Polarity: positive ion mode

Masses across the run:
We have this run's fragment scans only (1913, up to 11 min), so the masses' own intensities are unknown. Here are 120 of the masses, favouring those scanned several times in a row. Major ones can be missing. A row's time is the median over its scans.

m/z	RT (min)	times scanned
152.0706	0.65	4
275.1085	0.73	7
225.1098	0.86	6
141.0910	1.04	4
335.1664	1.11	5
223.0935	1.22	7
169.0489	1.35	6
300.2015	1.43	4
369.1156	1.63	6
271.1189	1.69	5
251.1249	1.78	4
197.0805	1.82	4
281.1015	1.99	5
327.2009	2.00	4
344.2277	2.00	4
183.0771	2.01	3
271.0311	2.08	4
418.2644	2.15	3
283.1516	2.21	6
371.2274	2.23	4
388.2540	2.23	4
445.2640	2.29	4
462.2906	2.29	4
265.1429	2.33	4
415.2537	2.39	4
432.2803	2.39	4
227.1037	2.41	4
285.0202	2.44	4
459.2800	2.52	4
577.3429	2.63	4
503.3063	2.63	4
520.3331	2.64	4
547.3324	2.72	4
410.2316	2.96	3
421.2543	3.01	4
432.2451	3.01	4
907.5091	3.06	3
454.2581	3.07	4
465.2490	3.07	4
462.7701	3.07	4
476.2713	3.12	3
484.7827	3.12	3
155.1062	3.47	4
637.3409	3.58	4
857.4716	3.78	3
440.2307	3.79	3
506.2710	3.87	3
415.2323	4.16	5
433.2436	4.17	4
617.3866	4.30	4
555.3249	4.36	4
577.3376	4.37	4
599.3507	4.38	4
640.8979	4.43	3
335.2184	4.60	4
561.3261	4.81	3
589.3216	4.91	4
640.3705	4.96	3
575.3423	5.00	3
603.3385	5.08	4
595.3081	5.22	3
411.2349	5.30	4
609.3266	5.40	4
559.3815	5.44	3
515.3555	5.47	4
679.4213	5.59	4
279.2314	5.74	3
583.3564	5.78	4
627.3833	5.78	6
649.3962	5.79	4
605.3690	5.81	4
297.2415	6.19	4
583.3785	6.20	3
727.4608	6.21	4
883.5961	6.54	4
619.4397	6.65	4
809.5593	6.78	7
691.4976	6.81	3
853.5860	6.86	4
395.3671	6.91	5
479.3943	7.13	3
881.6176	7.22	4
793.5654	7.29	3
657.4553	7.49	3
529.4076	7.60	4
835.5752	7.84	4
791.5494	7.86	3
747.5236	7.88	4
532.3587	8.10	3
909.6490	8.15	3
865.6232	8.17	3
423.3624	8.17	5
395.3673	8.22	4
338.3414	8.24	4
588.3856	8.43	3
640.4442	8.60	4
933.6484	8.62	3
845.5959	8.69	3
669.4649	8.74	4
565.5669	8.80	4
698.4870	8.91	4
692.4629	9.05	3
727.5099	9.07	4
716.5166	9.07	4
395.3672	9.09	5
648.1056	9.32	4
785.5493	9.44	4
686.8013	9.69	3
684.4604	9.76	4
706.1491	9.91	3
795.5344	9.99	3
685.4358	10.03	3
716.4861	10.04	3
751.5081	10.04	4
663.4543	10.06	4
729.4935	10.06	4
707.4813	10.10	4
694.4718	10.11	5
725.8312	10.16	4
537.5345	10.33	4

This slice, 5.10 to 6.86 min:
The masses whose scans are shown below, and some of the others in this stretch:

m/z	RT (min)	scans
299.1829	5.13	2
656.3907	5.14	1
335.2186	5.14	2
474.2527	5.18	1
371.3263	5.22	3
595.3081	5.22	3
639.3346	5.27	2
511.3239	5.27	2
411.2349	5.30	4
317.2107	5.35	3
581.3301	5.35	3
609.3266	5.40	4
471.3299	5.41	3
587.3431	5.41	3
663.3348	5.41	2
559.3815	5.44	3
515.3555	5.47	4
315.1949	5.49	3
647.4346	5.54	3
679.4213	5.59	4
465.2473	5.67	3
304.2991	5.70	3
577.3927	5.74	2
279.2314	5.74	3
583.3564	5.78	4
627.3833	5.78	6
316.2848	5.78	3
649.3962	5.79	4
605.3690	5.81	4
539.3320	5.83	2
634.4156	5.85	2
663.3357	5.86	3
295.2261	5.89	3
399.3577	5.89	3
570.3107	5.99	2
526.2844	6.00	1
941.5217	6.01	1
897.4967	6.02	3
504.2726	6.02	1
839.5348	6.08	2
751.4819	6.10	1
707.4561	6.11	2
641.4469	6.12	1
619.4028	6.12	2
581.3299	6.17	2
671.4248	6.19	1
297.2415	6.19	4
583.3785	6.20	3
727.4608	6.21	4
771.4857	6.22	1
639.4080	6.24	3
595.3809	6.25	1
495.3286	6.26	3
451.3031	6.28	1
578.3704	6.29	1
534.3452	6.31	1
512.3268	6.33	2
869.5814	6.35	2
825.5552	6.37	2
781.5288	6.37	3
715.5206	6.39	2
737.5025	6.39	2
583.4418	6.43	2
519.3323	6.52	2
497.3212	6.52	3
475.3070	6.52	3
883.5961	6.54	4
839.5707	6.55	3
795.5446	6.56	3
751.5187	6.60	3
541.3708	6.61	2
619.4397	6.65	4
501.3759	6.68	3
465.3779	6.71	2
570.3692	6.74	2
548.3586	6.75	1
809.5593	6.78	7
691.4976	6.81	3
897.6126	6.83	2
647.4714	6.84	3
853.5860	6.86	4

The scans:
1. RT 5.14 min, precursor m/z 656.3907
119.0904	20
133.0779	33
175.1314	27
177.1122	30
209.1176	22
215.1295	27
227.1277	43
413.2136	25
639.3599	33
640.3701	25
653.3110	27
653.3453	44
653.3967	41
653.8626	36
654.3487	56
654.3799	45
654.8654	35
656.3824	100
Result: Unassigned.

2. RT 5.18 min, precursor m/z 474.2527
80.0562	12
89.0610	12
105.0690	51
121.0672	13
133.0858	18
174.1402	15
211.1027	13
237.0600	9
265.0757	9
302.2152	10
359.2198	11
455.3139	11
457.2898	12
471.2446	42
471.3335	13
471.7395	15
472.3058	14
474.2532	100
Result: Low-mass fragments fit 133.0858 C6H13O3+, 105.0690 C8H9+. Commonly read as 133.0858 (polyethylene glycol unit), though other structures fit.

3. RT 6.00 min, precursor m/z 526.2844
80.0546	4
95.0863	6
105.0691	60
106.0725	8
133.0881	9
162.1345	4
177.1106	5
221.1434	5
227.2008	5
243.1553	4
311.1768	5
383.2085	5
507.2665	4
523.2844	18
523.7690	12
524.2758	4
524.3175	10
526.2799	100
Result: Low-mass fragments fit 105.0691 C8H9+.

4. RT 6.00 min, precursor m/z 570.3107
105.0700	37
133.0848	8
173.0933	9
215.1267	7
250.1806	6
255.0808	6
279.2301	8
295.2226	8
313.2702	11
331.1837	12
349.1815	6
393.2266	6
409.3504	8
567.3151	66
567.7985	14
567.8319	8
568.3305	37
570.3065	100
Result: Low-mass fragments fit 105.0700 C8H9+.

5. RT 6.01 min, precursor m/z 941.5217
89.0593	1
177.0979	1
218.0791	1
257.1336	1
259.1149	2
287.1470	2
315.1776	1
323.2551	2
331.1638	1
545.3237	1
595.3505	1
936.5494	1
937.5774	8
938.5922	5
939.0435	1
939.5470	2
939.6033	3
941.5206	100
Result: Low-mass fragments fit 89.0593 C4H9O2+. Commonly read as 89.0593 (polyethylene glycol unit), though other structures fit.

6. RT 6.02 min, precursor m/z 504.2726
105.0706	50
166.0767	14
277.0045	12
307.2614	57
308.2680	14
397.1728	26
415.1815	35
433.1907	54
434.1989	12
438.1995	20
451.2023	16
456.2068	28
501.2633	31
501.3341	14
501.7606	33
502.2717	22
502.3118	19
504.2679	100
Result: Unknown.

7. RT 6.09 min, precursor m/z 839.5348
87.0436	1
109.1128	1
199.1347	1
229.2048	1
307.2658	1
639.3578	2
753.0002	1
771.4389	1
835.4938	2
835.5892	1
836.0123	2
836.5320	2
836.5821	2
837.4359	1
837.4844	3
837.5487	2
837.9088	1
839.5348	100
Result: Best ion formula, uncertain: C40H80NaO16+. This ion alone may not settle the call.

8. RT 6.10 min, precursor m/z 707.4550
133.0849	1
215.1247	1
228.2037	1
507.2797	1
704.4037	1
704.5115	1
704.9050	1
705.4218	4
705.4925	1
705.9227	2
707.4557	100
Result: Best ion formula, uncertain: C34H68NaO13+. This scan alone may not settle the call.

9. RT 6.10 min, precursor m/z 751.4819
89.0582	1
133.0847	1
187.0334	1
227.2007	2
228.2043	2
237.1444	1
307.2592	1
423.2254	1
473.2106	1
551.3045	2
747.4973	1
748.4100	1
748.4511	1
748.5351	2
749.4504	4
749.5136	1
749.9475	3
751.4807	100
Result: Best ion formula, uncertain: C36H72NaO14+. This scan alone may not settle the call.

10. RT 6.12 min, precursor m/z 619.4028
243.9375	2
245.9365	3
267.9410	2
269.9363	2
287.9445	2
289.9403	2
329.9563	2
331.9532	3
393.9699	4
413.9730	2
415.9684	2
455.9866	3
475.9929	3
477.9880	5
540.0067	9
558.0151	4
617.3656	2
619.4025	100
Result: Best ion formula, uncertain: C30H60NaO11+. This scan alone may not settle the call.

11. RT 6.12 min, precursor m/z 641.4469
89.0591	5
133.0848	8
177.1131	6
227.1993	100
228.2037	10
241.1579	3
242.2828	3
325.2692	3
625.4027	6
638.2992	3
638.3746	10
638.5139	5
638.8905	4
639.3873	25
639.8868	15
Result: Best ion formula, uncertain: C32H65O12+. This ion alone may not settle the call.
Peaks: 227.1993 C14H27O2+; 133.0848 C6H13O3+; 89.0591 C4H9O2+

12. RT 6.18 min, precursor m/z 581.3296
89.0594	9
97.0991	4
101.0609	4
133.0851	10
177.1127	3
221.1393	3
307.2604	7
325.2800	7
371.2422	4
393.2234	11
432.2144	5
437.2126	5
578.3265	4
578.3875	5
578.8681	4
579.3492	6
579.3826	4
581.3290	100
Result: The ion is C29H50NaO10+. This scan alone may not settle the call.

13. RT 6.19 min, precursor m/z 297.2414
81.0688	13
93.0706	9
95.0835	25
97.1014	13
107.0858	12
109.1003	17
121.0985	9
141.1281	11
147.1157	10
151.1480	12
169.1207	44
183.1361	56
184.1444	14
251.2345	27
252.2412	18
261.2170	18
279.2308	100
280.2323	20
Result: The ion is C18H33O3+. This scan alone may not settle the call.

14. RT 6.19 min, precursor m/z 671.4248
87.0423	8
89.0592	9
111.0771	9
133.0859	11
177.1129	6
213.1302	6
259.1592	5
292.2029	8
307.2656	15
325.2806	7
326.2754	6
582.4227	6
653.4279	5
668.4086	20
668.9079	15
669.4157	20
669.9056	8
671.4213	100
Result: Low-mass fragments fit 133.0859 C6H13O3+, 89.0592 C4H9O2+. Commonly read as 133.0859 (polyethylene glycol unit), 89.0592 (polyethylene glycol unit), though other structures fit.

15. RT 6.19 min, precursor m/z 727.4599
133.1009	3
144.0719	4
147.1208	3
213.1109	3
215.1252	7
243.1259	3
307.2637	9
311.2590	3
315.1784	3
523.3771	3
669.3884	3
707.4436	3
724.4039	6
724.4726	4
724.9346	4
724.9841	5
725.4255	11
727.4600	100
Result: Best ion formula, uncertain: C39H67O12+. This scan alone may not settle the call.

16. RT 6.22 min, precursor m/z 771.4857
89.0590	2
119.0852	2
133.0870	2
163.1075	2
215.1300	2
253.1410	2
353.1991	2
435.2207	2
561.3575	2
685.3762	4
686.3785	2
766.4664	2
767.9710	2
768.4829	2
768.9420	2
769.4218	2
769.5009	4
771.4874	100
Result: Best ion formula, uncertain: C41H71O13+. This scan alone may not settle the call.

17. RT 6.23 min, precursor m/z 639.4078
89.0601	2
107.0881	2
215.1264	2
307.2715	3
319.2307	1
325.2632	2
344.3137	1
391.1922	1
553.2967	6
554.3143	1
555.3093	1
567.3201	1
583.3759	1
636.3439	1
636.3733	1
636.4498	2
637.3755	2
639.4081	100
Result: Best ion formula, uncertain: C33H60NaO10+. This scan alone may not settle the call.

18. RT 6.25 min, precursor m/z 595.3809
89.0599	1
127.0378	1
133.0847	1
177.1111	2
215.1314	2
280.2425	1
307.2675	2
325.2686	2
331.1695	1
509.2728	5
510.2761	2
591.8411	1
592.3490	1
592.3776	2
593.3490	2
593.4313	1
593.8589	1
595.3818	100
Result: Best ion formula, uncertain: C33H55O9+. This scan alone may not settle the call.

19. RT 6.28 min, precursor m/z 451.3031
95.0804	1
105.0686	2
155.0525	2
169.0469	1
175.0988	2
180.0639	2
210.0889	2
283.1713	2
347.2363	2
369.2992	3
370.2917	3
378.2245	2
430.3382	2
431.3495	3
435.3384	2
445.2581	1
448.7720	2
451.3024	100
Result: Best ion formula, uncertain: C24H44NaO6+.

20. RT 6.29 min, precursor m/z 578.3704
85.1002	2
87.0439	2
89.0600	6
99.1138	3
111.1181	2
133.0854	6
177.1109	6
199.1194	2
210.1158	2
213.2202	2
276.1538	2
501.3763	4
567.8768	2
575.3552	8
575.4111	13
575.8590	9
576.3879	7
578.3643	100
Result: Low-mass fragments fit 89.0600 C4H9O2+, 87.0439 C4H7O2+. Commonly read as 89.0600 (polyethylene glycol unit), though other structures fit.

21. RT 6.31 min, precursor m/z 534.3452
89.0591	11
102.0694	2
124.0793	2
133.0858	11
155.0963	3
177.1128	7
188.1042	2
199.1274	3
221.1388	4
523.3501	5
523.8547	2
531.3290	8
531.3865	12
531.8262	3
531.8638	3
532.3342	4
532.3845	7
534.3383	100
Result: Low-mass fragments fit 133.0858 C6H13O3+, 89.0591 C4H9O2+. Commonly read as 133.0858 (polyethylene glycol unit), 89.0591 (polyethylene glycol unit), though other structures fit.

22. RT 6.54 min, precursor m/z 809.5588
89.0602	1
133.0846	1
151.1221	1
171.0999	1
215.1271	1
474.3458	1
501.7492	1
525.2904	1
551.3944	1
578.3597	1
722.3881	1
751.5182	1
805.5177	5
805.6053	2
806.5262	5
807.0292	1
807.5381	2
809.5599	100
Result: Low-mass fragments fit 151.1221 C9H15N2+, 89.0602 C4H9O2+. Commonly read as 89.0602 (polyethylene glycol unit), though other structures fit.

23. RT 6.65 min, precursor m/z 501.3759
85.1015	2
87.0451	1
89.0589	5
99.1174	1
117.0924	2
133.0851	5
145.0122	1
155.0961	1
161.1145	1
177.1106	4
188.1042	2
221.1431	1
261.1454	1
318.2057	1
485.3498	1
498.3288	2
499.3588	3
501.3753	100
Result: C26H54NaO7+; most likely C26H54O7 as [M+Na]+. No structure assigned.

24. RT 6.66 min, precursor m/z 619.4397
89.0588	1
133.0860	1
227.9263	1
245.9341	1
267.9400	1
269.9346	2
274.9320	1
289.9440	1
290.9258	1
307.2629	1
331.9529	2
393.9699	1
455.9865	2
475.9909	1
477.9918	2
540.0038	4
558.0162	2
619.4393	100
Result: The ion is C31H64NaO10+. This ion alone may not settle the call.

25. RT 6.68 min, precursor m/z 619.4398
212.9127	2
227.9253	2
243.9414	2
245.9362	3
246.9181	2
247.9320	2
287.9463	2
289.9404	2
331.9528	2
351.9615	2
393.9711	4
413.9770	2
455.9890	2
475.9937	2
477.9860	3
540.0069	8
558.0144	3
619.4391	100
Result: The ion is C31H64NaO10+. This ion alone may not settle the call.

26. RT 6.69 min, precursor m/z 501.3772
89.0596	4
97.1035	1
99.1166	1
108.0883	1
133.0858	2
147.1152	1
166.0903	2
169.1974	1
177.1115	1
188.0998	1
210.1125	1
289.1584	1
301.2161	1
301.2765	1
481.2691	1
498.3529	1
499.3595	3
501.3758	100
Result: Best ion formula, uncertain: C26H54NaO7+. This scan alone may not settle the call.

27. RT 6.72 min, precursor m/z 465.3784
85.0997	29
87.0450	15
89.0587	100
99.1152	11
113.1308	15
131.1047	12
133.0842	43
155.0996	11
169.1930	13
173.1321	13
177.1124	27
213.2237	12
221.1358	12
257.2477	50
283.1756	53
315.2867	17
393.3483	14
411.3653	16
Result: C25H53O7+; most likely C25H52O7 as [M+H]+. No structure assigned. Class: Organooxygen compounds.
Peaks: 283.1756 C12H27O7+; 257.2477 C16H33O2+; 173.1321 C13H17+
Ranked candidates for C25H52O7 [M+H]+: 38% CCCCCCCCCCCCCOCCOCCOCCOCCOCCOCCO; 5% CCCCCCCOCCOCCOCCOCCOCCOCCOCCCCCC; 4% CCCCCCCCOCCOCCOCCOCCOCCOCCOCCCCC; 4% CCCCCCCCC(CCCC)OCCOCCOCCOCCOCCOCCO; 4% CCCCCCC(CCCCC)COCCOCCOCCOCCOCCOCCO; 45% none of these

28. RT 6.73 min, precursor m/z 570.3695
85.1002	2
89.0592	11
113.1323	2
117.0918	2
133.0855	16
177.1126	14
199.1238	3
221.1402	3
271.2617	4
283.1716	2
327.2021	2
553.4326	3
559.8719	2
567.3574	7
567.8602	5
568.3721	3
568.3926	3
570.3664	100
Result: Low-mass fragments fit 133.0855 C6H13O3+, 113.1323 C8H17+, 89.0592 C4H9O2+. Commonly read as 133.0855 (polyethylene glycol unit), 89.0592 (polyethylene glycol unit), though other structures fit.

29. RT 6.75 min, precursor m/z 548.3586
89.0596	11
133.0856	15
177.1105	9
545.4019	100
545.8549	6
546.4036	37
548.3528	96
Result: Low-mass fragments fit 133.0856 C6H13O3+, 89.0596 C4H9O2+. Commonly read as 133.0856 (polyethylene glycol unit), though other structures fit.

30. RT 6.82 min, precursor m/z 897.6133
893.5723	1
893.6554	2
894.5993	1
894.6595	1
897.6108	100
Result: Best ion formula, uncertain: C44H90NaO16+. This ion alone may not settle the call.

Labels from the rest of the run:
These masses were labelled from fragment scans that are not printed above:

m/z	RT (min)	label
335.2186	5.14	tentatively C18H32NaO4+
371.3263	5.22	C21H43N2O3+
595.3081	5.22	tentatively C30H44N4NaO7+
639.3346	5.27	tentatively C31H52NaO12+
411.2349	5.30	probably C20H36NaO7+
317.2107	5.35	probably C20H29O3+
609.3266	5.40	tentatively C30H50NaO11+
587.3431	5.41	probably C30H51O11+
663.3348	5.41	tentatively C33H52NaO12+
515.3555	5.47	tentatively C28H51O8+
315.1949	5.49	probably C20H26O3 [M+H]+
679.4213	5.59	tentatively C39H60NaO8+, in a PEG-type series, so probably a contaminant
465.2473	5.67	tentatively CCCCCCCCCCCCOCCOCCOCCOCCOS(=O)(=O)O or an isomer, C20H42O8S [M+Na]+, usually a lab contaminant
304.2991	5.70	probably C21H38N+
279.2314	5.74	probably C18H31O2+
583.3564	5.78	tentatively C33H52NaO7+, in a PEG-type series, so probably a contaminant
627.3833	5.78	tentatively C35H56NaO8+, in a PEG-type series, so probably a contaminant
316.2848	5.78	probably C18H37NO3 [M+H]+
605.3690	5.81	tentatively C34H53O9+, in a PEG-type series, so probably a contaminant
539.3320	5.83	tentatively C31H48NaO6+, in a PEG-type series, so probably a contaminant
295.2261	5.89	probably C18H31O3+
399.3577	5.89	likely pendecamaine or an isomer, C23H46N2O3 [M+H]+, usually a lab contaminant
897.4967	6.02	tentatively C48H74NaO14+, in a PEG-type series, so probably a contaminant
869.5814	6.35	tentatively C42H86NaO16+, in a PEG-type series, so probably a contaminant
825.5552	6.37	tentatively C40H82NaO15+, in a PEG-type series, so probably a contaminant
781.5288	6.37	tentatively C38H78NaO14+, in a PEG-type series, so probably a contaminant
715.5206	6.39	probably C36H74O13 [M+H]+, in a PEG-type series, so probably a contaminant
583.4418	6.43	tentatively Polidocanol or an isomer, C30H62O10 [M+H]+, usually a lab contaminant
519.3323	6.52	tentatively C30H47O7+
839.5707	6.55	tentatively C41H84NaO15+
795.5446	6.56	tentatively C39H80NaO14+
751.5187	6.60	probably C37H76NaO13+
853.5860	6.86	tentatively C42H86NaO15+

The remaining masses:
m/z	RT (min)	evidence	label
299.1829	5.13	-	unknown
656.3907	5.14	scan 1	unknown
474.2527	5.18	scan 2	unknown
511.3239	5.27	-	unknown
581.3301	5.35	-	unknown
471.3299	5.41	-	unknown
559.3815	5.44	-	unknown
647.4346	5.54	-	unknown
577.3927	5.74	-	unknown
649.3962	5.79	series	probably a PEG-type polymer or detergent, in a series 44.026 Da apart in neutral mass
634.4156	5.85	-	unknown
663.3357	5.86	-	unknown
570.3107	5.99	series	probably a PEG-type polymer or detergent, in a series 44.026 Da apart in neutral mass
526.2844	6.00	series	probably a PEG-type polymer or detergent, in a series 44.026 Da apart in neutral mass
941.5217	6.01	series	probably a PEG-type polymer or detergent, in a series 44.026 Da apart in neutral mass
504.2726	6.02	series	probably a PEG-type polymer or detergent, in a series 44.026 Da apart in neutral mass
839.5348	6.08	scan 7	tentatively C40H80NaO16+
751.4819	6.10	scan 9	tentatively C36H72NaO14+
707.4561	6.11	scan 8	tentatively C34H68NaO13+
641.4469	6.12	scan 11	tentatively C32H65O12+
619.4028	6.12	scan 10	tentatively C30H60NaO11+
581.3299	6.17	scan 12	probably C29H50NaO10+
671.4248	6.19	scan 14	unknown
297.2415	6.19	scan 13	probably C18H33O3+
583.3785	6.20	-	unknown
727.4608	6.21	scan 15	tentatively C39H67O12+
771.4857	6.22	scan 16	tentatively C41H71O13+
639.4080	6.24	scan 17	tentatively C33H60NaO10+
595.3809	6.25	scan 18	tentatively C33H55O9+
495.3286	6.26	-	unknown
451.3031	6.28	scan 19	tentatively C24H44NaO6+
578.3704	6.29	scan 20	unknown
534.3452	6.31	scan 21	unknown
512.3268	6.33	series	probably a PEG-type polymer or detergent, in a series 44.026 Da apart in neutral mass
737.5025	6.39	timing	probably [M+Na]+ of the molecule that gives 715.5206 (C36H74O13), in a PEG-type series, so probably a contaminant
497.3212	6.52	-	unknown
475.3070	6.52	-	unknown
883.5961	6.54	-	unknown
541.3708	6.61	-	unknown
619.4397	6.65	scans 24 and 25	probably C31H64NaO10+
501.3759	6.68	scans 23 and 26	probably C26H54O7 [M+Na]+
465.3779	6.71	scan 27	probably C25H52O7 [M+H]+, in a PEG-type series, so probably a contaminant
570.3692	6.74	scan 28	unknown
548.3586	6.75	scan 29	unknown
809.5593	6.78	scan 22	unknown
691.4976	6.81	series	probably a PEG-type polymer or detergent, in a series 44.026 Da apart in neutral mass
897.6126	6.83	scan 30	tentatively C44H90NaO16+
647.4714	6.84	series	probably a PEG-type polymer or detergent, in a series 44.026 Da apart in neutral mass

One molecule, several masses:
- At 6.39 min, 2 masses probably come from one molecule, C36H74O13, in a PEG-type series, so probably a contaminant: 715.5206 [M+H]+ and 737.5025 [M+Na]+.